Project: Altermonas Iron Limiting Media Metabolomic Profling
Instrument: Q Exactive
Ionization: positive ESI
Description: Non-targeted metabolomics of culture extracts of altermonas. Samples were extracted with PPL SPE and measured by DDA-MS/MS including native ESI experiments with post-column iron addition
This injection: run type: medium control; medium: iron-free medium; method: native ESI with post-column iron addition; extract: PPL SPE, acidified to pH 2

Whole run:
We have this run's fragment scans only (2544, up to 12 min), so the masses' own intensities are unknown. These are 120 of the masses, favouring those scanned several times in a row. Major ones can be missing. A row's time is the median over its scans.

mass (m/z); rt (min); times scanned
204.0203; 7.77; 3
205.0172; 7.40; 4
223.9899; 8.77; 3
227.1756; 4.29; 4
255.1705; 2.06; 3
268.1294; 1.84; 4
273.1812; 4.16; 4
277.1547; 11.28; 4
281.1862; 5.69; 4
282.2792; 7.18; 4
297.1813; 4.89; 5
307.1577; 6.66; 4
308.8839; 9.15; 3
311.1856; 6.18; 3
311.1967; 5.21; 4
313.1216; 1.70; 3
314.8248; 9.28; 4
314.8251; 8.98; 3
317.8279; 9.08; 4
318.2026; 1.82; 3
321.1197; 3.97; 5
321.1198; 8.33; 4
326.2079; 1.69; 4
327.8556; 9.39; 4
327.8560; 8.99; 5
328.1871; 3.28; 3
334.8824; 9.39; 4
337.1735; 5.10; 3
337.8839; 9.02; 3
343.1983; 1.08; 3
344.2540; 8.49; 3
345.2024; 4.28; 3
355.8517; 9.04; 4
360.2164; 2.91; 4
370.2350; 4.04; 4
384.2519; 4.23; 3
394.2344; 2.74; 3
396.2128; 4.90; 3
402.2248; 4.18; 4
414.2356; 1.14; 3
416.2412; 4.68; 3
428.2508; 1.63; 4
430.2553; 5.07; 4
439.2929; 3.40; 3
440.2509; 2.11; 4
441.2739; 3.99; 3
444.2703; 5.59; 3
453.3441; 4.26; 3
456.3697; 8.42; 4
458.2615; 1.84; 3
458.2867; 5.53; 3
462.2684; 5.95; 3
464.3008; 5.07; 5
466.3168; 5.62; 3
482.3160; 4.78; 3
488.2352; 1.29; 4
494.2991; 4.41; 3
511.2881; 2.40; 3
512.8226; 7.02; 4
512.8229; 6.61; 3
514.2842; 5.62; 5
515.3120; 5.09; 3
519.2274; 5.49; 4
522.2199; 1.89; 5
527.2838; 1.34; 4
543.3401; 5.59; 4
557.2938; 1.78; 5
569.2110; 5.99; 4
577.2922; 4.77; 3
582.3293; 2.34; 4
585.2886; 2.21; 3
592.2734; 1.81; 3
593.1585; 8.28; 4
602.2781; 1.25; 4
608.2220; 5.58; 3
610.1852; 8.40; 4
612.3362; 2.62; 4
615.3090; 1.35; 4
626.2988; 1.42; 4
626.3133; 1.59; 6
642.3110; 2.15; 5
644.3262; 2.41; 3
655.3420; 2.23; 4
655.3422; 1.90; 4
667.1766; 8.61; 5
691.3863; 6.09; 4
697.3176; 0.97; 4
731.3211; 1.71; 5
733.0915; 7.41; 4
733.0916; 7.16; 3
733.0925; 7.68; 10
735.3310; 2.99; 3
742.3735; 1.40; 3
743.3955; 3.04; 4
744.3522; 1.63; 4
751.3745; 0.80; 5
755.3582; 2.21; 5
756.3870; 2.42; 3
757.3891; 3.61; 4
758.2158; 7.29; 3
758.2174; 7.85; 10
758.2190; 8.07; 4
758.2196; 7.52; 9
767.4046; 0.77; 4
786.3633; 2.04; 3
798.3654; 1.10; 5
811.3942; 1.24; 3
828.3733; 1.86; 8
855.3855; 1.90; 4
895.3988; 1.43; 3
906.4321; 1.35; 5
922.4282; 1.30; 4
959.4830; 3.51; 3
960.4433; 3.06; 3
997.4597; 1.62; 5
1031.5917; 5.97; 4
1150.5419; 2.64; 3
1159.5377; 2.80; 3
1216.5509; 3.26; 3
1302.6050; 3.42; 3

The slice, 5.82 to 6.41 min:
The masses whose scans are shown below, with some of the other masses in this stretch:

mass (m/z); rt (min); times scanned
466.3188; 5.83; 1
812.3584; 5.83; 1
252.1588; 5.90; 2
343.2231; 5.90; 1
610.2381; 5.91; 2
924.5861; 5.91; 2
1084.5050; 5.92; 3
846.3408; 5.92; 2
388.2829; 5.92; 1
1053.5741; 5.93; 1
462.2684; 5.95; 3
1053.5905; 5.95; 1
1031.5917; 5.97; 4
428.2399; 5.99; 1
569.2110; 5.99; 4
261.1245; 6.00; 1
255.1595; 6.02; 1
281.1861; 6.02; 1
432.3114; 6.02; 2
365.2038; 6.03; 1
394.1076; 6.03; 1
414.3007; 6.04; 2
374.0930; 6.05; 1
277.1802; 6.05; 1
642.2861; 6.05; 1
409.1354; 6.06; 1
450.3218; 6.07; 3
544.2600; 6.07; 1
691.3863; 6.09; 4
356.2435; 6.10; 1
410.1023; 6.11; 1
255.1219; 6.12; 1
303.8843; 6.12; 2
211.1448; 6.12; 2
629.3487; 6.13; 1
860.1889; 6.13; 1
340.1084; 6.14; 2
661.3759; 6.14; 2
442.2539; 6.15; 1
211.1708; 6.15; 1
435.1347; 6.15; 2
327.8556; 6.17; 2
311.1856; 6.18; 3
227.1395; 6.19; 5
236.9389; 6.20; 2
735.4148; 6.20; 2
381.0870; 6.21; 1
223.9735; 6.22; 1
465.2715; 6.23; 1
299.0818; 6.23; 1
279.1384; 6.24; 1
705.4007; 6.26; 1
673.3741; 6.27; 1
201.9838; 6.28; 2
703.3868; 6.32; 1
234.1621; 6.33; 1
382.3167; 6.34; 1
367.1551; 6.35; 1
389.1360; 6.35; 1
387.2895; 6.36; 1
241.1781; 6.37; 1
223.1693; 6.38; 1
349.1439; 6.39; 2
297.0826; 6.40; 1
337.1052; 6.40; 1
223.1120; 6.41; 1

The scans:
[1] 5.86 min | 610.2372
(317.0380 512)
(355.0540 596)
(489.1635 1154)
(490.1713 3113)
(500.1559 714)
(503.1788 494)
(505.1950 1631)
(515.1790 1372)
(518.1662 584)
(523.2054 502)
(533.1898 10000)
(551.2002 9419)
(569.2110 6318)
Unassigned.

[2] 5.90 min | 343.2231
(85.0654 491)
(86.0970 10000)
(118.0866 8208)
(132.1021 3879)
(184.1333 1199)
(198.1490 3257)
C17H31N2O5+; most likely C17H30N2O5 as [M+H]+. No structure assigned. Likely class: Carboxylic acids and derivatives.
Fragment ions: 198.1490: C11H20NO2+ | 184.1333: C10H18NO2+ | 132.1021: C6H14NO2+ | 118.0866: C5H12NO2+ | 86.0970: C5H12N+ | 85.0654: C5H9O+
Ranked candidates for C17H30N2O5 [M+H]+: 0.07 CC(C)CC(=O)C(=O)NC(CC(C)C)C(=O)NC(C(=O)O)C(C)C (in silico) | 0.03 CCC(C)C(=O)C(=O)NC(CC(C)C)C(=O)NC(C(=O)O)C(C)C (in silico) | 0.90 not listed

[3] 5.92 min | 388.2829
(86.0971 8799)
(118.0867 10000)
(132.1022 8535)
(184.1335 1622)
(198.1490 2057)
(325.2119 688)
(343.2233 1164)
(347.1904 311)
Low-mass fragments fit 132.1022 C6H14NO2+, 118.0867 C5H12NO2+, 86.0971 C5H12N+. Often a marker: 86.0971 (leucine or isoleucine immonium); isomers are possible.

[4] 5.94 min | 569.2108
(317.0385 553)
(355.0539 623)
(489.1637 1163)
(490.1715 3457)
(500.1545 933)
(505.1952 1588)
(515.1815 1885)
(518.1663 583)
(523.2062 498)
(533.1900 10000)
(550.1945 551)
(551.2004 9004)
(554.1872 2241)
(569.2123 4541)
Mass differences fit H2O to 551.2004, 2 H2O to 533.1900, CH2O2 + H2O to 505.1952. Candidate ion formulas, none certain: C27H34N2NaO10+ 0.74. The first would be C27H34N2O10 as [M+Na]+. Assuming C27H34N2NaO10+: fragment formulas: 551.2004 C27H32N2NaO9+, 523.2062 C26H32N2NaO8+, 505.1952 C26H30N2NaO7+, 355.0539 C15H12N2NaO7+, 317.0385 C12H10N2NaO7+.

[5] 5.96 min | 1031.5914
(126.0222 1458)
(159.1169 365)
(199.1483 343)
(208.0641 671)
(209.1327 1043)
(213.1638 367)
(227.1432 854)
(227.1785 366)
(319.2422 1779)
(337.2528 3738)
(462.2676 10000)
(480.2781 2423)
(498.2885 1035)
Composition C52H91N2O14S2+; not identified further. Likely class: Steroids and steroid derivatives.
Fragment ions: 462.2676: C26H40NO4S+ | 227.1432: C16H19O+ | 208.0641: C7H14NO4S+ | 126.0222: C2H8NO3S+

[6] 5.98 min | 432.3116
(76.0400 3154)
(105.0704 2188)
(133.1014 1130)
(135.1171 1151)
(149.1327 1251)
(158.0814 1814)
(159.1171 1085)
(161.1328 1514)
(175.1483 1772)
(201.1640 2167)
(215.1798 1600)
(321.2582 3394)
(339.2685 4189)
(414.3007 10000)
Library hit: Glycoursodeoxycholic acid; C26H43NO5; [M+H-H2O]+; C1C(O)CCC2(C)C1CC(O)C1C2CCC2(C)C(C(C)CCC(=O)NCC(=O)O)CCC12. (Lipids and lipid-like molecules / Steroids and steroid derivatives).
Fragment ions: 414.3007: C26H40NO3+ (loss of H2O) | 339.2685: C24H35O+ (loss of C2H7NO3) | 321.2582: C24H33+ | 215.1798: C16H23+ | 201.1640: C15H21+ | 175.1483: C13H19+ | 161.1328: C12H17+ | 159.1171: C12H15+ | 158.0814: C7H12NO3+ from *C(C)CCC(=O)NCC(=O)O | 149.1327: C11H17+ | 135.1171: C10H15+ | 133.1014: C10H13+ | 105.0704: C8H9+ | 76.0400: C2H6NO2+

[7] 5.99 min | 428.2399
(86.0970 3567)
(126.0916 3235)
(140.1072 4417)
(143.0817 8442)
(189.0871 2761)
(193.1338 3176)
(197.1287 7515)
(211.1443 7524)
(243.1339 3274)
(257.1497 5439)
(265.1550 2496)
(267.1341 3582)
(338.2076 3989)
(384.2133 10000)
Candidate ion formulas, none certain: C20H34N3O7+ 0.85. The first would be C20H33N3O7 as [M+H]+. Assuming C20H34N3O7+: peaks explained: 384.2133 C18H30N3O6+, 338.2076 C17H28N3O4+, 267.1341 C13H19N2O4+, 265.1550 C14H21N2O3+, 257.1497 C12H21N2O4+, 243.1339 C11H19N2O4+, 211.1443 C11H19N2O2+, 197.1287 C10H17N2O2+, 193.1338 C11H17N2O+, 189.0871 C7H13N2O4+, 143.0817 C6H11N2O2+, 140.1072 C8H14NO+, 126.0916 C7H12NO+, 86.0970 C5H12N+.

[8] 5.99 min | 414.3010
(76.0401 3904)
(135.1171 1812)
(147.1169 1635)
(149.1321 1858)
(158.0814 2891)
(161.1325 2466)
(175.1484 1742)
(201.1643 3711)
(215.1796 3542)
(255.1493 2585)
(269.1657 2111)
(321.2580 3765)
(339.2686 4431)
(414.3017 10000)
Appears at about the same time as scan 6, and the two masses fit one molecule, C26H43NO5, as [M+H-H2O]+ there and [M+H-2H2O]+ here. The ion is then C26H40NO3+.
Fragment ions: 414.3017: C26H40NO3+ (precursor) | 339.2686: C24H35O+ (loss of C2H5NO2) | 321.2580: C24H33+ (loss of C2H7NO3) | 215.1796: C16H23+ | 201.1643: C15H21+ | 175.1484: C13H19+ | 161.1325: C12H17+ | 158.0814: C7H12NO3+ | 149.1321: C11H17+ | 147.1169: C11H15+ | 135.1171: C10H15+ | 76.0401: C2H6NO2+

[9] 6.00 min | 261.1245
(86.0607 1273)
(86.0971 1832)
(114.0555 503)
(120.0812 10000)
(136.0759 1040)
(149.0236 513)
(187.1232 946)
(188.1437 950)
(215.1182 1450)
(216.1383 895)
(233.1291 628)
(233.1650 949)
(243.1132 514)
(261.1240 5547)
C14H17N2O3+; most likely C14H16N2O3 as [M+H]+. No structure assigned.
Fragment ions: 261.1240: C14H17N2O3+ (precursor) | 243.1132: C14H15N2O2+ (loss of H2O) | 233.1291: C13H17N2O2+ (loss of CO) | 215.1182: C13H15N2O+ (loss of CH2O2) | 187.1232: C12H15N2+ (loss of C2H2O3) | 149.0236: C8H5O3+ | 136.0759: C8H10NO+ | 120.0812: C8H10N+ | 114.0555: C5H8NO2+ | 86.0971: C5H12N+ | 86.0607: C4H8NO+
Ranked candidates for C14H16N2O3 [M+H]+: 0.26 cyclo(Phe-4-Hyp), O=C1C(Cc2ccccc2)N=C(O)C2CC(O)CN12 | 0.10 cyclo(-L-Phe-D-6-Hyp), O=C1C(Cc2ccccc2)N=C(O)C2(O)CCCN12 | 0.04 3S-hydroxylcyclo(S-Pro-S-Phe), O=C1NC(Cc2ccccc2)C(=O)N2C(O)CCC12 | 0.60 not listed

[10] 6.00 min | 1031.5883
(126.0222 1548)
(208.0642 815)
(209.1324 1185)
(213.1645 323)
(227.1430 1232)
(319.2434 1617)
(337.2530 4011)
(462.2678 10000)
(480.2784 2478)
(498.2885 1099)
Composition C52H91N2O14S2+; not identified further. Likely class: Steroids and steroid derivatives.
Fragment ions: 462.2678: C26H40NO4S+ | 227.1430: C16H19O+ | 208.0642: C7H14NO4S+ | 126.0222: C2H8NO3S+

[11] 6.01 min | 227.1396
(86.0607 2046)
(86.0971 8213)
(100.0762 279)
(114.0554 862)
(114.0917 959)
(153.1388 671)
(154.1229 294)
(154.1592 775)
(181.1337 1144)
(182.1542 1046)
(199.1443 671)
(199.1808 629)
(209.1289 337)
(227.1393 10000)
Composition C11H19N2O3+; not identified further. Likely class: Carboxylic acids and derivatives.
Fragment ions: 227.1393: C11H19N2O3+ (precursor) | 209.1289: C11H17N2O2+ (loss of H2O) | 199.1443: C10H19N2O2+ (loss of CO) | 181.1337: C10H17N2O+ (loss of CH2O2) | 153.1388: C9H17N2+ (loss of C2H2O3) | 114.0917: C6H12NO+ | 114.0554: C5H8NO2+ | 86.0971: C5H12N+ | 86.0607: C4H8NO+

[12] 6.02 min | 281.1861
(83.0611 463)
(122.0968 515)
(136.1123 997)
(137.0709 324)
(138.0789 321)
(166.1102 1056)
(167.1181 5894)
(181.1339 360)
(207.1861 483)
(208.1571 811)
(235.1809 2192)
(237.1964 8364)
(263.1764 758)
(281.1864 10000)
Composition C15H25N2O3+; not identified further.
Fragment ions: 281.1864: C15H25N2O3+ (precursor) | 263.1764: C15H23N2O2+ (loss of H2O) | 237.1964: C14H25N2O+ (loss of CO2) | 235.1809: C14H23N2O+ (loss of CH2O2) | 207.1861: C13H23N2+ (loss of C2H2O3) | 181.1339: C10H17N2O+ | 167.1181: C9H15N2O+ | 166.1102: C9H14N2O+• | 136.1123: C9H14N+ | 122.0968: C8H12N+ | 83.0611: C4H7N2+

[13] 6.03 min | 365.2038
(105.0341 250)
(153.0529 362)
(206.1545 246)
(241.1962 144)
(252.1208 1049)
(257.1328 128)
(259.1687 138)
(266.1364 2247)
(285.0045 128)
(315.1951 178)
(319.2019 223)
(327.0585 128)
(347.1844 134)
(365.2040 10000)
C17H30N2NaO5+; most likely C17H30N2O5 as [M+Na]+. No structure assigned. Likely class: Carboxylic acids and derivatives.
Fragment ions: 365.2040: C17H30N2NaO5+ (precursor) | 266.1364: C12H21NNaO4+ (loss of C5H9NO) | 252.1208: C11H19NNaO4+ | 206.1545: C13H20NO+ | 153.0529: C6H10NaO3+ | 105.0341: C7H5O+
Ranked candidates for C17H30N2O5 [M+Na]+: 0.10 CC(C)CC(=O)C(=O)NC(CC(C)C)C(=O)NC(C(=O)O)C(C)C (in silico) | 0.06 CCC(C)C(NC(=O)C(=O)CC(C)C)C(=O)NC(C(=O)O)C(C)C (in silico) | 0.84 not listed

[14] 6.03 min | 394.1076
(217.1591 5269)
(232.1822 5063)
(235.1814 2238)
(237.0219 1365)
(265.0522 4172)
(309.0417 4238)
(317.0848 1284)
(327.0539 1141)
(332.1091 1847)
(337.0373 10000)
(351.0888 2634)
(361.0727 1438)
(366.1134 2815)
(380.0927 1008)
Reads as iron adduct ion (FeC18H26O6+).

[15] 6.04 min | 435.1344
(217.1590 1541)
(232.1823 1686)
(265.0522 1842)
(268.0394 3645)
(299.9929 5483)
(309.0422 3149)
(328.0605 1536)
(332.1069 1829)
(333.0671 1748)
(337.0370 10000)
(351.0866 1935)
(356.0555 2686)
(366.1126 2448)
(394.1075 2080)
Reads as iron adduct ion (FeC17H32N2O5Cl+).

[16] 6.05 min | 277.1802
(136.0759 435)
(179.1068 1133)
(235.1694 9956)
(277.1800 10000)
C17H25O3+; most likely C17H24O3 as [M+H]+. No structure assigned.
Fragment ions: 277.1800: C17H25O3+ (precursor) | 235.1694: C15H23O2+ (loss of C2H2O) | 179.1068: C11H15O2+ (loss of C6H10O)
Ranked candidates for C17H24O3 [M+H]+: 0.09 (3,6-ditert-butyl-2-formylphenyl) acetate, CC(=O)Oc1c(C(C)(C)C)ccc(C(C)(C)C)c1C=O | 0.04 (2,6-ditert-butyl-4-formylphenyl) acetate, CC(=O)Oc1c(C(C)(C)C)cc(C=O)cc1C(C)(C)C | 0.03 CC(=O)OC=C1C=C(C(C)(C)C)C(=O)C(C(C)(C)C)=C1 | 0.84 not listed

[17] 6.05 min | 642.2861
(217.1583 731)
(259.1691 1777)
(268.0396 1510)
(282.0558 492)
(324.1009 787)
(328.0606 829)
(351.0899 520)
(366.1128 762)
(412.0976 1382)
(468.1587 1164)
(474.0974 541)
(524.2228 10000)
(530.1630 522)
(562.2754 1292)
Candidate ion formulas, none certain: C41H40NO6+ 0.12.

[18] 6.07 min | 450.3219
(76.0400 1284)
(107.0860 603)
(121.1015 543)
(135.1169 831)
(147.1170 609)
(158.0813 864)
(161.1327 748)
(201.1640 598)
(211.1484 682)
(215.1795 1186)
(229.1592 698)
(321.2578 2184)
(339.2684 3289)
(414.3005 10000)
Comes out with scan 6, and the two masses fit one molecule, C26H43NO5, as [M+H-H2O]+ there and [M+H]+ here. Glycoursodeoxycholic acid, CC(CCC(=O)NCC(=O)O)C1CCC2C3C(O)CC4CC(O)CCC4(C)C3CCC12C or a close isomer (C26H43NO5, [M+H]+). Likely class: Steroids and steroid derivatives.
Fragment ions: 414.3005: C26H40NO3+ (loss of 2 H2O) | 339.2684: C24H35O+ | 321.2578: C24H33+ | 229.1592: C16H21O+ | 215.1795: C16H23+ | 211.1484: C16H19+ | 201.1640: C15H21+ | 161.1327: C12H17+ | 158.0813: C7H12NO3+ | 147.1170: C11H15+ | 135.1169: C10H15+ | 121.1015: C9H13+ | 107.0860: C8H11+ | 76.0400: C2H6NO2+

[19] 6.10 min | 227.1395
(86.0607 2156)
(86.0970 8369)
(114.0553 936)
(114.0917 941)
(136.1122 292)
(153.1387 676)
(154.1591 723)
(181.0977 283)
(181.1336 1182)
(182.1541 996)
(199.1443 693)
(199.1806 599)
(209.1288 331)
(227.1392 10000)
Composition C11H19N2O3+; not identified further. Likely class: Carboxylic acids and derivatives.
Fragment ions: 227.1392: C11H19N2O3+ (precursor) | 199.1443: C10H19N2O2+ (loss of CO) | 181.1336: C10H17N2O+ (loss of CH2O2) | 153.1387: C9H17N2+ (loss of C2H2O3) | 114.0917: C6H12NO+ | 114.0553: C5H8NO2+ | 86.0970: C5H12N+ | 86.0607: C4H8NO+

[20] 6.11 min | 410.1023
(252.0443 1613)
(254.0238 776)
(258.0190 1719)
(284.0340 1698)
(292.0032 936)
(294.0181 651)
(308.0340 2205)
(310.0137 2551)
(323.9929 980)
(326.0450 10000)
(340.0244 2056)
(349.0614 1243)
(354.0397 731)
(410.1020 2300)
Reads as iron adduct ion (FeC18H26O7+).

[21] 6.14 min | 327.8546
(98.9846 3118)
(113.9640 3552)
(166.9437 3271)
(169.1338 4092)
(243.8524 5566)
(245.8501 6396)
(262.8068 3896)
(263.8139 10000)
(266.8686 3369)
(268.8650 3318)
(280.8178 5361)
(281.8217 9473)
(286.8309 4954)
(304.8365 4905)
Likely inorganic or metal-containing ion.

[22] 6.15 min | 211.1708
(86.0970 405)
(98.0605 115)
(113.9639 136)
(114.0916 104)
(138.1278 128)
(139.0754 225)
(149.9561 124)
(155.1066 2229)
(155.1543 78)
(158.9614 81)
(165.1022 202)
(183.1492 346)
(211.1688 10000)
Unassigned.

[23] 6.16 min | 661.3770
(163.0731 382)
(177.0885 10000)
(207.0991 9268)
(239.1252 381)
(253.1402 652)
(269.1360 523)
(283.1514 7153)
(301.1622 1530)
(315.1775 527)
Candidate ion formulas, none certain: C31H58NaO13+ 0.33.

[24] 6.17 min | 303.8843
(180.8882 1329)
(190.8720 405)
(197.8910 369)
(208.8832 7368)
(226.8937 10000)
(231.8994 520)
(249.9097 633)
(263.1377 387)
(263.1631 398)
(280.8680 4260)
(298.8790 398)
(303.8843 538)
Likely inorganic or metal-containing ion.

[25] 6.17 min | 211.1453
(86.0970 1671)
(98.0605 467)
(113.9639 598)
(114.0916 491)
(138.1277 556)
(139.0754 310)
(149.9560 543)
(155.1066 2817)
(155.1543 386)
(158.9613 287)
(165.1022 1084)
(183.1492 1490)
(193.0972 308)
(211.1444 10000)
C11H19N2O2+; most likely C11H18N2O2 as [M+H]+. No structure assigned. Likely class: Carboxylic acids and derivatives.
Fragment ions: 211.1444: C11H19N2O2+ (precursor) | 183.1492: C10H19N2O+ (loss of CO) | 165.1022: C9H13N2O+ (loss of C2H6O) | 155.1543: C9H19N2+ (loss of C2O2) | 155.1066: C9H15O2+ (loss of C2H4N2) | 139.0754: C8H11O2+ (loss of C3H8N2) | 138.1277: C9H16N+ (loss of C2H3NO2) | 114.0916: C6H12NO+ (loss of C5H7NO) | 98.0605: C5H8NO+ | 86.0970: C5H12N+
Ranked candidates for C11H18N2O2 [M+H]+: 0.29 Cyclo(proline-leucine), CC(C)CC1NC(=O)C2CCCN2C1=O | 0.71 not listed

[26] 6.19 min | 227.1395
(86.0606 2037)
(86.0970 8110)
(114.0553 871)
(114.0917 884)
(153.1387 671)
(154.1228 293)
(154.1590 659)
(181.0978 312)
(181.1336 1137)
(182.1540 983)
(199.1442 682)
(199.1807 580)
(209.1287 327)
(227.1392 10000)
Composition C11H19N2O3+; not identified further. Likely class: Carboxylic acids and derivatives.
Fragment ions: 227.1392: C11H19N2O3+ (precursor) | 209.1287: C11H17N2O2+ (loss of H2O) | 199.1442: C10H19N2O2+ (loss of CO) | 181.1336: C10H17N2O+ (loss of CH2O2) | 153.1387: C9H17N2+ (loss of C2H2O3) | 114.0917: C6H12NO+ | 114.0553: C5H8NO2+ | 86.0970: C5H12N+ | 86.0606: C4H8NO+

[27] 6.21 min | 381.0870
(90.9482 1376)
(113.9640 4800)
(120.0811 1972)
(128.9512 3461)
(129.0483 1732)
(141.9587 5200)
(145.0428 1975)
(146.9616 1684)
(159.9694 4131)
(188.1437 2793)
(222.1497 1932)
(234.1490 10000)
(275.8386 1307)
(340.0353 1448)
Reads as iron adduct ion (FeC16H23NO6+).

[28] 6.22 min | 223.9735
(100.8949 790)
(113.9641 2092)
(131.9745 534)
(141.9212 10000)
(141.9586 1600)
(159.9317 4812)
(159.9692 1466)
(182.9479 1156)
Likely inorganic or metal-containing ion.

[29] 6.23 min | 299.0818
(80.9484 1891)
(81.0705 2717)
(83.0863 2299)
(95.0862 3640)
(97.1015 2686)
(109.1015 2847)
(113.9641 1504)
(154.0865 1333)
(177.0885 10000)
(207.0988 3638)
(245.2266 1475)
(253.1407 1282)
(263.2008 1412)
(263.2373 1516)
Low-mass fragments fit 154.0865 C8H12NO2+, 109.1015 C8H13+, 97.1015 C7H13+, 95.0862 C7H11+, 83.0863 C6H11+, 81.0705 C6H9+.

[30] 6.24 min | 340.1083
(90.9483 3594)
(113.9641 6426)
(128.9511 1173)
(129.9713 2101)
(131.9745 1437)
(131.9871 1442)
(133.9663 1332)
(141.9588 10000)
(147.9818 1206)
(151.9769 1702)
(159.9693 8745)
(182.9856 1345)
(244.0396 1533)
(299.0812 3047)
Reads as iron adduct ion (FeC14H24N2O4+).

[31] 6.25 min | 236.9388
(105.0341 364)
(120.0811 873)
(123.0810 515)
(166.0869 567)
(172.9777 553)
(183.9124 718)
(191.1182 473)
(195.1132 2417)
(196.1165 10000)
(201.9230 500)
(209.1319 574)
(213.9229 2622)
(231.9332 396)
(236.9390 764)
Likely inorganic or metal-containing ion. This scan alone may not settle the call.

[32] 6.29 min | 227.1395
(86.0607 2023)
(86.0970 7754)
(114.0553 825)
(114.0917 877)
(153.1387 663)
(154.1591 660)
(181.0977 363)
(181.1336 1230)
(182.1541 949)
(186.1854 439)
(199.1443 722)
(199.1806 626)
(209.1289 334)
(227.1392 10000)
Composition C11H19N2O3+; not identified further.
Fragment ions: 227.1392: C11H19N2O3+ (precursor) | 209.1289: C11H17N2O2+ (loss of H2O) | 199.1443: C10H19N2O2+ (loss of CO) | 181.1336: C10H17N2O+ (loss of CH2O2) | 181.0977: C9H13N2O2+ (loss of C2H6O) | 153.1387: C9H17N2+ (loss of C2H2O3) | 114.0917: C6H12NO+ | 114.0553: C5H8NO2+ | 86.0970: C5H12N+ | 86.0607: C4H8NO+

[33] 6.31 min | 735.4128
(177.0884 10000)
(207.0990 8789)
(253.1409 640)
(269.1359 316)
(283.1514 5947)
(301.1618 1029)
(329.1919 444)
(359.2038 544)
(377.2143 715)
Candidate ion formulas, none certain: C34H64NaO15+ 0.08.

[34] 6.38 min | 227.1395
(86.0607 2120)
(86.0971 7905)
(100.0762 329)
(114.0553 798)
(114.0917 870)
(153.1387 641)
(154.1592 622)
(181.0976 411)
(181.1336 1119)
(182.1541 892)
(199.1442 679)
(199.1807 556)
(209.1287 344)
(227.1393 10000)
Composition C11H19N2O3+; not identified further.
Fragment ions: 227.1393: C11H19N2O3+ (precursor) | 209.1287: C11H17N2O2+ (loss of H2O) | 199.1442: C10H19N2O2+ (loss of CO) | 181.1336: C10H17N2O+ (loss of CH2O2) | 181.0976: C9H13N2O2+ (loss of C2H6O) | 153.1387: C9H17N2+ (loss of C2H2O3) | 114.0917: C6H12NO+ | 114.0553: C5H8NO2+ | 100.0762: C5H10NO+ | 86.0971: C5H12N+ | 86.0607: C4H8NO+

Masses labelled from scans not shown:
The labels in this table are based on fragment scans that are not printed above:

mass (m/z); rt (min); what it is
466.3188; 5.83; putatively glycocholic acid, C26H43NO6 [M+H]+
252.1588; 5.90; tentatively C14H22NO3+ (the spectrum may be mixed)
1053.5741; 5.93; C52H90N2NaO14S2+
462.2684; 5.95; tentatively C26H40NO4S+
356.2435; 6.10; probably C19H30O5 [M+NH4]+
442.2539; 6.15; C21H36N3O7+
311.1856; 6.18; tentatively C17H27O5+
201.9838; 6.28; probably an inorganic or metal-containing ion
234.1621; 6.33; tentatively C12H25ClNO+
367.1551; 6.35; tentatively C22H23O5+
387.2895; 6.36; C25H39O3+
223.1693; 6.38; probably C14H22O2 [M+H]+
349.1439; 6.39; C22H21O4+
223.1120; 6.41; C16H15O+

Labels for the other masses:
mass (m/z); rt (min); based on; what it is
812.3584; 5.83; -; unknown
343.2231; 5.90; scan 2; probably C17H30N2O5 [M+H]+
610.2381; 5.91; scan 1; unknown
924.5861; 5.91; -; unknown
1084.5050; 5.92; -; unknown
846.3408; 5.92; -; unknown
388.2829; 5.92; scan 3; unknown
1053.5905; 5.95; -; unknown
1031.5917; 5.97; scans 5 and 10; C52H91N2O14S2+
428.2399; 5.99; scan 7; unknown
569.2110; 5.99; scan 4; unknown
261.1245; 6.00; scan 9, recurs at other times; probably C14H16N2O3 [M+H]+ (perhaps background, or a peak's tail)
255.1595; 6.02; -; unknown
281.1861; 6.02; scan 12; C15H25N2O3+
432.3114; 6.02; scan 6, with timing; probably [M+H-H2O]+ of the molecule that gives 450.3218 (Glycoursodeoxycholic acid or an isomer)
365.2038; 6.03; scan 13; probably C17H30N2O5 [M+Na]+
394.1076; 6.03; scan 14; probably an iron adduct ion
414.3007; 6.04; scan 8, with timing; probably [M+H-2H2O]+ of the molecule that gives 450.3218 (Glycoursodeoxycholic acid or an isomer)
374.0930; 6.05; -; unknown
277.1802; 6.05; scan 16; probably C17H24O3 [M+H]+
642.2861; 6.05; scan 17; unknown
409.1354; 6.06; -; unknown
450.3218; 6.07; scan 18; Glycoursodeoxycholic acid or an isomer, C26H43NO5 [M+H]+
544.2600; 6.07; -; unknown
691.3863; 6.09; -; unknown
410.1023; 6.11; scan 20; probably an iron adduct ion
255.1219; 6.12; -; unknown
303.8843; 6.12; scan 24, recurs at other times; probably an inorganic or metal-containing ion (perhaps background, or a peak's tail)
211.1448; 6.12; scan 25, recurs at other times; probably C11H18N2O2 [M+H]+ (perhaps background, or a peak's tail)
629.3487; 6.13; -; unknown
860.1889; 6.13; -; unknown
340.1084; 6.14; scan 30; probably an iron adduct ion
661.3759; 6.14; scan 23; unknown
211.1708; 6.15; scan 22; unknown
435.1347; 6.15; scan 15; probably an iron adduct ion
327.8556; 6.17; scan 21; probably an inorganic or metal-containing ion
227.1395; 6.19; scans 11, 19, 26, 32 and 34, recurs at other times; C11H19N2O3+ (perhaps background, or a peak's tail)
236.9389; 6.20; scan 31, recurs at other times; probably an inorganic or metal-containing ion (perhaps background, or a peak's tail)
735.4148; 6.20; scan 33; unknown
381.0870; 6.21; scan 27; probably an iron adduct ion
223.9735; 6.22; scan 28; probably an inorganic or metal-containing ion
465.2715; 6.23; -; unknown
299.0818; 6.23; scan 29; unknown
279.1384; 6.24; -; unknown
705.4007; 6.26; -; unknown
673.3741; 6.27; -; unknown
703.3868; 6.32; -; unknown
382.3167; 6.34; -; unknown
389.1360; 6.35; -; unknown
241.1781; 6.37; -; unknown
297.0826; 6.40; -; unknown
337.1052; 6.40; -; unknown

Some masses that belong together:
- At 6.07 min, 3 masses probably come from one molecule, Glycoursodeoxycholic acid or an isomer (C26H43NO5): 450.3218 [M+H]+, 432.3114 [M+H-H2O]+ and 414.3007 [M+H-2H2O]+.